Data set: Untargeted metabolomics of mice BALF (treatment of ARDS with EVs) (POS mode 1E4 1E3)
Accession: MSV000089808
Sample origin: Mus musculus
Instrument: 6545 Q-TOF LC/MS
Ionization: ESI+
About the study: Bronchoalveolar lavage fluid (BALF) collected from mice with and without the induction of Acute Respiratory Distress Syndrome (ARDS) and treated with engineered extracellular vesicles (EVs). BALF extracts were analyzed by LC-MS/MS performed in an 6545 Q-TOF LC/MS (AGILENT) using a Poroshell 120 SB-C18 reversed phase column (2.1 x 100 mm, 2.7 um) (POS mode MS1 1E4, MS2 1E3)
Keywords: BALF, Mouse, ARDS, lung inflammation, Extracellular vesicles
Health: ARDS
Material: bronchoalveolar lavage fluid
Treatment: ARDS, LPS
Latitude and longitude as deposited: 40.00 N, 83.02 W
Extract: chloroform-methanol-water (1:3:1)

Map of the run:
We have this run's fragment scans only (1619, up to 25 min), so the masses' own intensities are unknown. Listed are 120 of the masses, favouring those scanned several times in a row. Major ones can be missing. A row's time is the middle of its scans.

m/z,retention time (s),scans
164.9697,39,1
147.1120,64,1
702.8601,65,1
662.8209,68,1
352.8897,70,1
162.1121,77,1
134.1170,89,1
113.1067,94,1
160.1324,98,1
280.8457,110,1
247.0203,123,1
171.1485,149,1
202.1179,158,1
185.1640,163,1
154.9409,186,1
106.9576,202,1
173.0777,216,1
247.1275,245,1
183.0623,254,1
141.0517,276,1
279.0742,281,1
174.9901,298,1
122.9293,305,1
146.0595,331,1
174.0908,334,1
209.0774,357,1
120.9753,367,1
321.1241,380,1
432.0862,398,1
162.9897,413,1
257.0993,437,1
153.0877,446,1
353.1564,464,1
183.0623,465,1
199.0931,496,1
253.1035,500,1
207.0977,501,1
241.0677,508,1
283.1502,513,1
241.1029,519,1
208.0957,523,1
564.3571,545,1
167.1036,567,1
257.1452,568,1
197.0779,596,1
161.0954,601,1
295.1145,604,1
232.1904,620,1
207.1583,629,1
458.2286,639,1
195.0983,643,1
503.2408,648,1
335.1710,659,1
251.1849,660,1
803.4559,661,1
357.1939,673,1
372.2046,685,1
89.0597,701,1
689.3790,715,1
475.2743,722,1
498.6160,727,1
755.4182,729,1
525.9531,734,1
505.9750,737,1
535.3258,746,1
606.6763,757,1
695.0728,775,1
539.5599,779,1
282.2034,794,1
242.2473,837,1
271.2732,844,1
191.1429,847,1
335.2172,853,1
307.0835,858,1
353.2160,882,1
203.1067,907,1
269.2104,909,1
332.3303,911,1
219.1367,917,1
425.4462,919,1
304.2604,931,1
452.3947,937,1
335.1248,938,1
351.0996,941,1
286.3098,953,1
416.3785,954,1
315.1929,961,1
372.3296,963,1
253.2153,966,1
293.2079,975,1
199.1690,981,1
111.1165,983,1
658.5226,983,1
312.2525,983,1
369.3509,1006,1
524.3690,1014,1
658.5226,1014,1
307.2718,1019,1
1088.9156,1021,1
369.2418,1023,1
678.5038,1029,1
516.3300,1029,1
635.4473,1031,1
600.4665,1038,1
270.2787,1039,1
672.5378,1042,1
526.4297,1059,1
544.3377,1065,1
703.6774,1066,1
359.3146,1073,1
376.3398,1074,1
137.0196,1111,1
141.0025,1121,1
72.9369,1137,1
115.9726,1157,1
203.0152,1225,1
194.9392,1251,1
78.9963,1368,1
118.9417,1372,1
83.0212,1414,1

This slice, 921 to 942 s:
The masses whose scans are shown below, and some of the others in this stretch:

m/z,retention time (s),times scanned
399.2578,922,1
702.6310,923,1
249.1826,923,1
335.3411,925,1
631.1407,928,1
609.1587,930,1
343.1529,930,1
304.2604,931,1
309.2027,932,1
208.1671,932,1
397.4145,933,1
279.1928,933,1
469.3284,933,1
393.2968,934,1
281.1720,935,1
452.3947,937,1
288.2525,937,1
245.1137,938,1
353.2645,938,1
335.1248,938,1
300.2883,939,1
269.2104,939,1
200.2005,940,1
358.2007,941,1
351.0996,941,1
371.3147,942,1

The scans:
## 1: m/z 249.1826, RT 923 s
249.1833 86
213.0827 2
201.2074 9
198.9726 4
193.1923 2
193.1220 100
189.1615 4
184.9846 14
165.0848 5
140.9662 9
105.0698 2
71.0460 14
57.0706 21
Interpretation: C16H25O2+; most likely C16H24O2 as [M+H]+. No structure assigned. A better scan would help confirm this.
Fragment ions: 249.1833 = C16H25O2+ precursor; 193.1220 = C12H17O2+ (loss of C4H8); 57.0706 = C4H9+ (loss of C12H16O2)
Ranked candidates for C16H24O2 [M+H]+: 3',5'-Bis(tert-butyl)-4'-hydroxyacetophenone, CC(=O)c1cc(C(C)(C)C)c(O)c(C(C)(C)C)c1 0.13; not listed 0.87

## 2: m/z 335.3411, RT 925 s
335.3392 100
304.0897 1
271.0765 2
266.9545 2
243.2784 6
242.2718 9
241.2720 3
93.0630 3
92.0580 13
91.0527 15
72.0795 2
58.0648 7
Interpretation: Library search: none. No formula scored well.

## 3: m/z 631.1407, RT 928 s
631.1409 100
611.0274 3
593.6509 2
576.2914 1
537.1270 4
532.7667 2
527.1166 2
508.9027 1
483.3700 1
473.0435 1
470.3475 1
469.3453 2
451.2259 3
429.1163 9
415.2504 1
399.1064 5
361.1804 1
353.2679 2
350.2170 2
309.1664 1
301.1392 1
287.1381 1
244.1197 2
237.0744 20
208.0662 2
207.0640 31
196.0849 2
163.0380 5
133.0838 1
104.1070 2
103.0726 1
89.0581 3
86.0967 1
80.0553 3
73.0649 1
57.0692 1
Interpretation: C31H28NaO13+; most likely C31H28O13 as [M+Na]+. No structure assigned. This ion alone may not settle the call.
Fragment ions: 631.1409 = C31H28NaO13+ precursor; 473.0435 = C23H14NaO10+ (loss of C8H14O3); 361.1804 = C24H25O3+; 237.0744 = C12H13O5+; 207.0640 = C11H11O4+; 163.0380 = C9H7O3+; 89.0581 = C4H9O2+

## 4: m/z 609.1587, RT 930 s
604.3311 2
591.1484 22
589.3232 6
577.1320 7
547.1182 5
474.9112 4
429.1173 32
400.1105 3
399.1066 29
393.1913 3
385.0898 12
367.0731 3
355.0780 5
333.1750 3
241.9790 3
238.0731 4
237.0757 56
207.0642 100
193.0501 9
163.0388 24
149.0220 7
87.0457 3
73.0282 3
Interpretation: Comes out with scan 3, and together they fit one molecule, C31H28O13, as [M+Na]+ there and [M+H]+ here. That would make the ion C31H29O13+.
Fragment ions: 591.1484 = C31H27O12+ (loss of H2O); 577.1320 = C30H25O12+ (loss of CH4O); 547.1182 = C29H23O11+ (loss of C2H6O2); 429.1173 = C22H21O9+ (loss of C9H8O4); 399.1066 = C21H19O8+; 385.0898 = C20H17O8+; 355.0780 = C19H15O7+; 237.0757 = C12H13O5+; 207.0642 = C11H11O4+; 163.0388 = C9H7O3+; 149.0220 = C8H5O3+

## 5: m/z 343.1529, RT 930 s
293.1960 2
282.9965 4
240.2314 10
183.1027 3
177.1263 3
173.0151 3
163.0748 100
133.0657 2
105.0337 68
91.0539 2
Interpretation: Tentatively Di(propylene glycol) dibenzoate, CC(COCC(C)OC(=O)c1ccccc1)OC(=O)c1ccccc1 (C20H22O5, [M+H]+). Likely class: Benzene and substituted derivatives.
Fragment ions: 163.0748 = C10H11O2+ (loss of C10H12O3); 105.0337 = C7H5O+
Ranked candidates for C20H22O5 [M+H]+: Di(propylene glycol) dibenzoate, CC(COCC(C)OC(=O)c1ccccc1)OC(=O)c1ccccc1 0.59; 2-(2-benzoyloxypropoxy)propyl benzoate, CC(COC(=O)c1ccccc1)OCC(C)OC(=O)c1ccccc1 0.11; 3-(3-benzoyloxypropoxy)propyl benzoate, O=C(OCCCOCCCOC(=O)c1ccccc1)c1ccccc1 0.10; 2-(1-benzoyloxypropan-2-yloxy)propyl benzoate, CC(COC(=O)c1ccccc1)OC(C)COC(=O)c1ccccc1 0.09; not listed 0.11

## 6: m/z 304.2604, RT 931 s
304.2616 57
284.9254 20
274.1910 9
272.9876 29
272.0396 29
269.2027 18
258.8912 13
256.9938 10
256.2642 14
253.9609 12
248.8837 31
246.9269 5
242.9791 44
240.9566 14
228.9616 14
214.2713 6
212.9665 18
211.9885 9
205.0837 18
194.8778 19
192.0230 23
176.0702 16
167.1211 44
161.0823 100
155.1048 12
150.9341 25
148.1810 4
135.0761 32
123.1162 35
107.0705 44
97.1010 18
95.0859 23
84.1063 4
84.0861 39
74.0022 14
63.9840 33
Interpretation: Tentative composition C18H35NNaO+. This ion alone may not settle the call. Some main peaks are unassigned, so the spectrum may be mixed.

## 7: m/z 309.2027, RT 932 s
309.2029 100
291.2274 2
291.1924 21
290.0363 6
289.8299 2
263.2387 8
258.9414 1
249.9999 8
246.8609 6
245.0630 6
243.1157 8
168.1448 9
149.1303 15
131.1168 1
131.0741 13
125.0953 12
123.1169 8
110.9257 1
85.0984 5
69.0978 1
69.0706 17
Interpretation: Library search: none. No formula scored well. Precursor loses H2O to 291.1924.

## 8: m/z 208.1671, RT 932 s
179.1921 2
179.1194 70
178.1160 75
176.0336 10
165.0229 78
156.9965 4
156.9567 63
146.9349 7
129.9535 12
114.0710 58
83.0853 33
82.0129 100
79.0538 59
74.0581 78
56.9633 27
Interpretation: The ion is C11H23NNaO+. This ion alone may not settle the call. Some main peaks are unassigned, so the spectrum may be mixed.

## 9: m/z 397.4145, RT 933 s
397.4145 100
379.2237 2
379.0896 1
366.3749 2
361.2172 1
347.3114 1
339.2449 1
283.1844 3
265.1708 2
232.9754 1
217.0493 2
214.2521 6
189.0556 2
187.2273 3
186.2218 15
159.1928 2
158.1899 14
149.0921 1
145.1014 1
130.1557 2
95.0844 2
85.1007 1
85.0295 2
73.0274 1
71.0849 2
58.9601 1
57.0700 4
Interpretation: C25H53N2O+; most likely C25H52N2O as [M+H]+. No structure assigned. Likely class: Organic carbonic acids and derivatives.
Fragment ions: 397.4145 = C25H53N2O+ precursor; 214.2521 = C14H32N+ (loss of C11H21NO); 186.2218 = C12H28N+; 158.1899 = C10H24N+; 95.0844 = C7H11+; 85.1007 = C6H13+; 71.0849 = C5H11+; 57.0700 = C4H9+

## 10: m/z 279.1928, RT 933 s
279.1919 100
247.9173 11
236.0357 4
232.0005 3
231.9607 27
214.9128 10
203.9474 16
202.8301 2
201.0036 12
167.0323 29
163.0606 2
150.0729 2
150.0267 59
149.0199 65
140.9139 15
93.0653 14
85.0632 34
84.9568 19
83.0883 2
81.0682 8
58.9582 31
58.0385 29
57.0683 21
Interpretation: Tentative composition C15H28NaO3+. This ion alone may not settle the call. Some main peaks are unassigned, so the spectrum may be mixed.

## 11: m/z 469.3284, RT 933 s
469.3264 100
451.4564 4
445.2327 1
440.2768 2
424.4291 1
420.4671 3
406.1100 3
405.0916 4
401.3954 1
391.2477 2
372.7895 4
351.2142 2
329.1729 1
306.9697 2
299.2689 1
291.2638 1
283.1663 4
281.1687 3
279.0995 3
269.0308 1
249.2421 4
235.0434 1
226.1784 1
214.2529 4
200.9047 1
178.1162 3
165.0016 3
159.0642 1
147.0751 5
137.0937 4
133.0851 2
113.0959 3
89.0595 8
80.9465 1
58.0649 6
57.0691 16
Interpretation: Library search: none. No formula scored well.

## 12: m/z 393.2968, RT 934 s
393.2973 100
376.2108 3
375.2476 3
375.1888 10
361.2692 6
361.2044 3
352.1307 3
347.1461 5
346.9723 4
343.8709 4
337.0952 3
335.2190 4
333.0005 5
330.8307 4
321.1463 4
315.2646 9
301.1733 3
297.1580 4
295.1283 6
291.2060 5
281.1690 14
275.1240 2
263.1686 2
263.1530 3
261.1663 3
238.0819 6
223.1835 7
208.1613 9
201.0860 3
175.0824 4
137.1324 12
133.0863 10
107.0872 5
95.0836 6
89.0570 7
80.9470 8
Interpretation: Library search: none. No formula scored well. Precursor loses CH4O to 361.2692.

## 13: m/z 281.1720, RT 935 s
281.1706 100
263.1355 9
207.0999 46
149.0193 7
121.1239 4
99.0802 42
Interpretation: Tentative composition C14H26NaO4+. A better scan would help confirm this.

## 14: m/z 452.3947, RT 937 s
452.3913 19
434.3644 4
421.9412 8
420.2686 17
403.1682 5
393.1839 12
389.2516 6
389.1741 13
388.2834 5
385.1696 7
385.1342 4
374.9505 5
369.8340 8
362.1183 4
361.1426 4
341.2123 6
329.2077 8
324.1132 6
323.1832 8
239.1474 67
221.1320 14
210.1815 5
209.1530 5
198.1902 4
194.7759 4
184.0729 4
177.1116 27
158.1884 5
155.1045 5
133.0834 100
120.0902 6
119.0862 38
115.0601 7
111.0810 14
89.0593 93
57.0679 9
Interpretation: Tentative composition C24H54NO6+. A better scan would help confirm this.
Fragment ions: 452.3913 = C24H54NO6+ precursor; 239.1474 = C10H23O6+; 209.1530 = C13H21O2+; 158.1884 = C10H24N+; 111.0810 = C7H11O+
Ranked candidates for C24H50O6 [M+NH4]+: CCCCCCCCCCCCCCOCCOCCOCCOCCOCCO 0.46; not listed 0.54

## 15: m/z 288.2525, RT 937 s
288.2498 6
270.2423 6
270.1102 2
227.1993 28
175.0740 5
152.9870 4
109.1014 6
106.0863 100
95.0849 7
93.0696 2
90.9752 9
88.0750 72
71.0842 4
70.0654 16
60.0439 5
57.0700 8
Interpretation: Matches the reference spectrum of Lauryl diethanolamide. Formula C16H33NO3, ion [M+H]+, structure CCCCCCCCCCCC(=O)N(CCO)CCO. Chain, branch and double-bond positions are not determined. Compound class: Lipids and lipid-like molecules / Fatty Acyls.
Fragment ions: 288.2498 = C16H34NO3+ precursor; 270.2423 = C16H32NO2+ (loss of H2O); 227.1993 = C14H27O2+ (loss of C2H7NO); 109.1014 = C8H13+; 106.0863 = C4H12NO2+ (loss of C12H22O); 95.0849 = C7H11+; 88.0750 = C4H10NO+; 71.0842 = C5H11+; 70.0654 = C4H8N+; 57.0700 = C4H9+

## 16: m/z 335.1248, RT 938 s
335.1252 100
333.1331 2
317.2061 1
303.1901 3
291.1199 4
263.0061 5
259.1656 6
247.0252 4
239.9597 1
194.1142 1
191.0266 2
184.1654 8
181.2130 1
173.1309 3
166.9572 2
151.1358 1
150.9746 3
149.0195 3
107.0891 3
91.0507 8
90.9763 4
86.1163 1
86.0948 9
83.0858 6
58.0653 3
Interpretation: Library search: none. No formula scored well.

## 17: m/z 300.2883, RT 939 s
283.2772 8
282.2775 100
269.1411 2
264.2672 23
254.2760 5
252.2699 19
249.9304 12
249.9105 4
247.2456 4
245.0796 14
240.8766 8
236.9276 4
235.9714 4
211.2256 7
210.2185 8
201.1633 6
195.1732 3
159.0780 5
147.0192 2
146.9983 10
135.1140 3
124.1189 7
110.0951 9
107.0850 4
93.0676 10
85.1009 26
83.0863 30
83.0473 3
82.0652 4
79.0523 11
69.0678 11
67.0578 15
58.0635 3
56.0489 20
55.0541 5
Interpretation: C18H38NO2+; most likely C18H37NO2 as [M+H]+. No structure assigned. A better scan would help confirm this.
Fragment ions: 282.2775 = C18H36NO+ (loss of H2O); 264.2672 = C18H34N+ (loss of 2 H2O); 110.0951 = C7H12N+; 107.0850 = C8H11+; 85.1009 = C6H13+; 82.0652 = C5H8N+; 56.0489 = C3H6N+; 55.0541 = C4H7+

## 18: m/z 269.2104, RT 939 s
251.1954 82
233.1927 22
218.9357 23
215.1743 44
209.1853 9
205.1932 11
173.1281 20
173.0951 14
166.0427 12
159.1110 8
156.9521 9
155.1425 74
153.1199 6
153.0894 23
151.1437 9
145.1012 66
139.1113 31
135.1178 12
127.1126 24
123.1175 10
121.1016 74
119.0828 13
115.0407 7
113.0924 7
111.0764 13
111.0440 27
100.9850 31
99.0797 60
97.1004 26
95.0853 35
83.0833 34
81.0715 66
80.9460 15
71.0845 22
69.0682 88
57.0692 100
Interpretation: The ion is C16H29O3+.
Fragment ions: 205.1932 = C15H25+ (loss of CH2O2 + H2O); 155.1425 = C10H19O+ (loss of C6H10O2); 153.0894 = C9H13O2+ (loss of C7H16O); 145.1012 = C11H13+; 139.1113 = C9H15O+ (loss of C7H14O2); 121.1016 = C9H13+ (loss of C7H16O3); 111.0440 = C6H7O2+ (loss of C10H22O); 99.0797 = C6H11O+ (loss of C10H18O2); 97.1004 = C7H13+ (loss of C9H16O3); 95.0853 = C7H11+ (loss of C9H18O3); 71.0845 = C5H11+ (loss of C11H18O3); 57.0692 = C4H9+

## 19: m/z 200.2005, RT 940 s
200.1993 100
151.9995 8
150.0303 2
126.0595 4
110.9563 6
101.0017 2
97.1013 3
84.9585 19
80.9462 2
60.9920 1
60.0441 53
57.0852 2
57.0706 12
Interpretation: Tentatively N-(8-methylnonyl)acetamide, CC(=O)NCCCCCCCC(C)C (C12H25NO, [M+H]+). A better scan would help confirm this.
Fragment ions: 200.1993 = C12H26NO+ precursor; 97.1013 = C7H13+ (loss of C5H13NO); 60.0441 = C2H6NO+ (loss of C10H20); 57.0706 = C4H9+ (loss of C8H17NO)
Ranked candidates for C12H25NO [M+H]+: N-(8-methylnonyl)acetamide, CC(=O)NCCCCCCCC(C)C 0.58; N-decylacetamide, CCCCCCCCCCNC(C)=O 0.16; not listed 0.26

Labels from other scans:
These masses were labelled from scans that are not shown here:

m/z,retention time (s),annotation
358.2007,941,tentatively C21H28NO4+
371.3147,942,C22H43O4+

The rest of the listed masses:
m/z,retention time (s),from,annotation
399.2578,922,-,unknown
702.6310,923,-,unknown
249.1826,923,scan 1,probably C16H24O2 [M+H]+
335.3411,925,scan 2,unknown
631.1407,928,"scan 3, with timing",probably [M+Na]+ of the molecule that gives 609.1587 (C31H28O13)
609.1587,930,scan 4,probably C31H28O13 [M+H]+
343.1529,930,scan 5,"tentatively Di(propylene glycol) dibenzoate, C20H22O5 [M+H]+, usually a lab contaminant"
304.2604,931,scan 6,tentatively C18H35NNaO+ (the spectrum may be mixed)
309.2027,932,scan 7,unknown
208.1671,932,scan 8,probably C11H23NNaO+ (the spectrum may be mixed)
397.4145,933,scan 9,probably C25H52N2O [M+H]+
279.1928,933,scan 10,tentatively C15H28NaO3+ (the spectrum may be mixed)
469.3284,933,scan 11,unknown
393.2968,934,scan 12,unknown
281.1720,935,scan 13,tentatively C14H26NaO4+
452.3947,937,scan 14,"tentatively C24H54NO6+, in a PEG-type series, so probably a contaminant"
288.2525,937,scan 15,"putatively Lauryl diethanolamide or an isomer, C16H33NO3 [M+H]+, usually a lab contaminant"
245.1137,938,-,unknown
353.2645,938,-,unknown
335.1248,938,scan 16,unknown
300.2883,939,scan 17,probably C18H37NO2 [M+H]+
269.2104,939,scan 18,C16H29O3+
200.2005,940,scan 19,"tentatively N-(8-methylnonyl)acetamide, C12H25NO [M+H]+"
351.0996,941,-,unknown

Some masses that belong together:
- At 930 s, 2 masses probably come from one molecule, C31H28O13: 609.1587 [M+H]+ and 631.1407 [M+Na]+.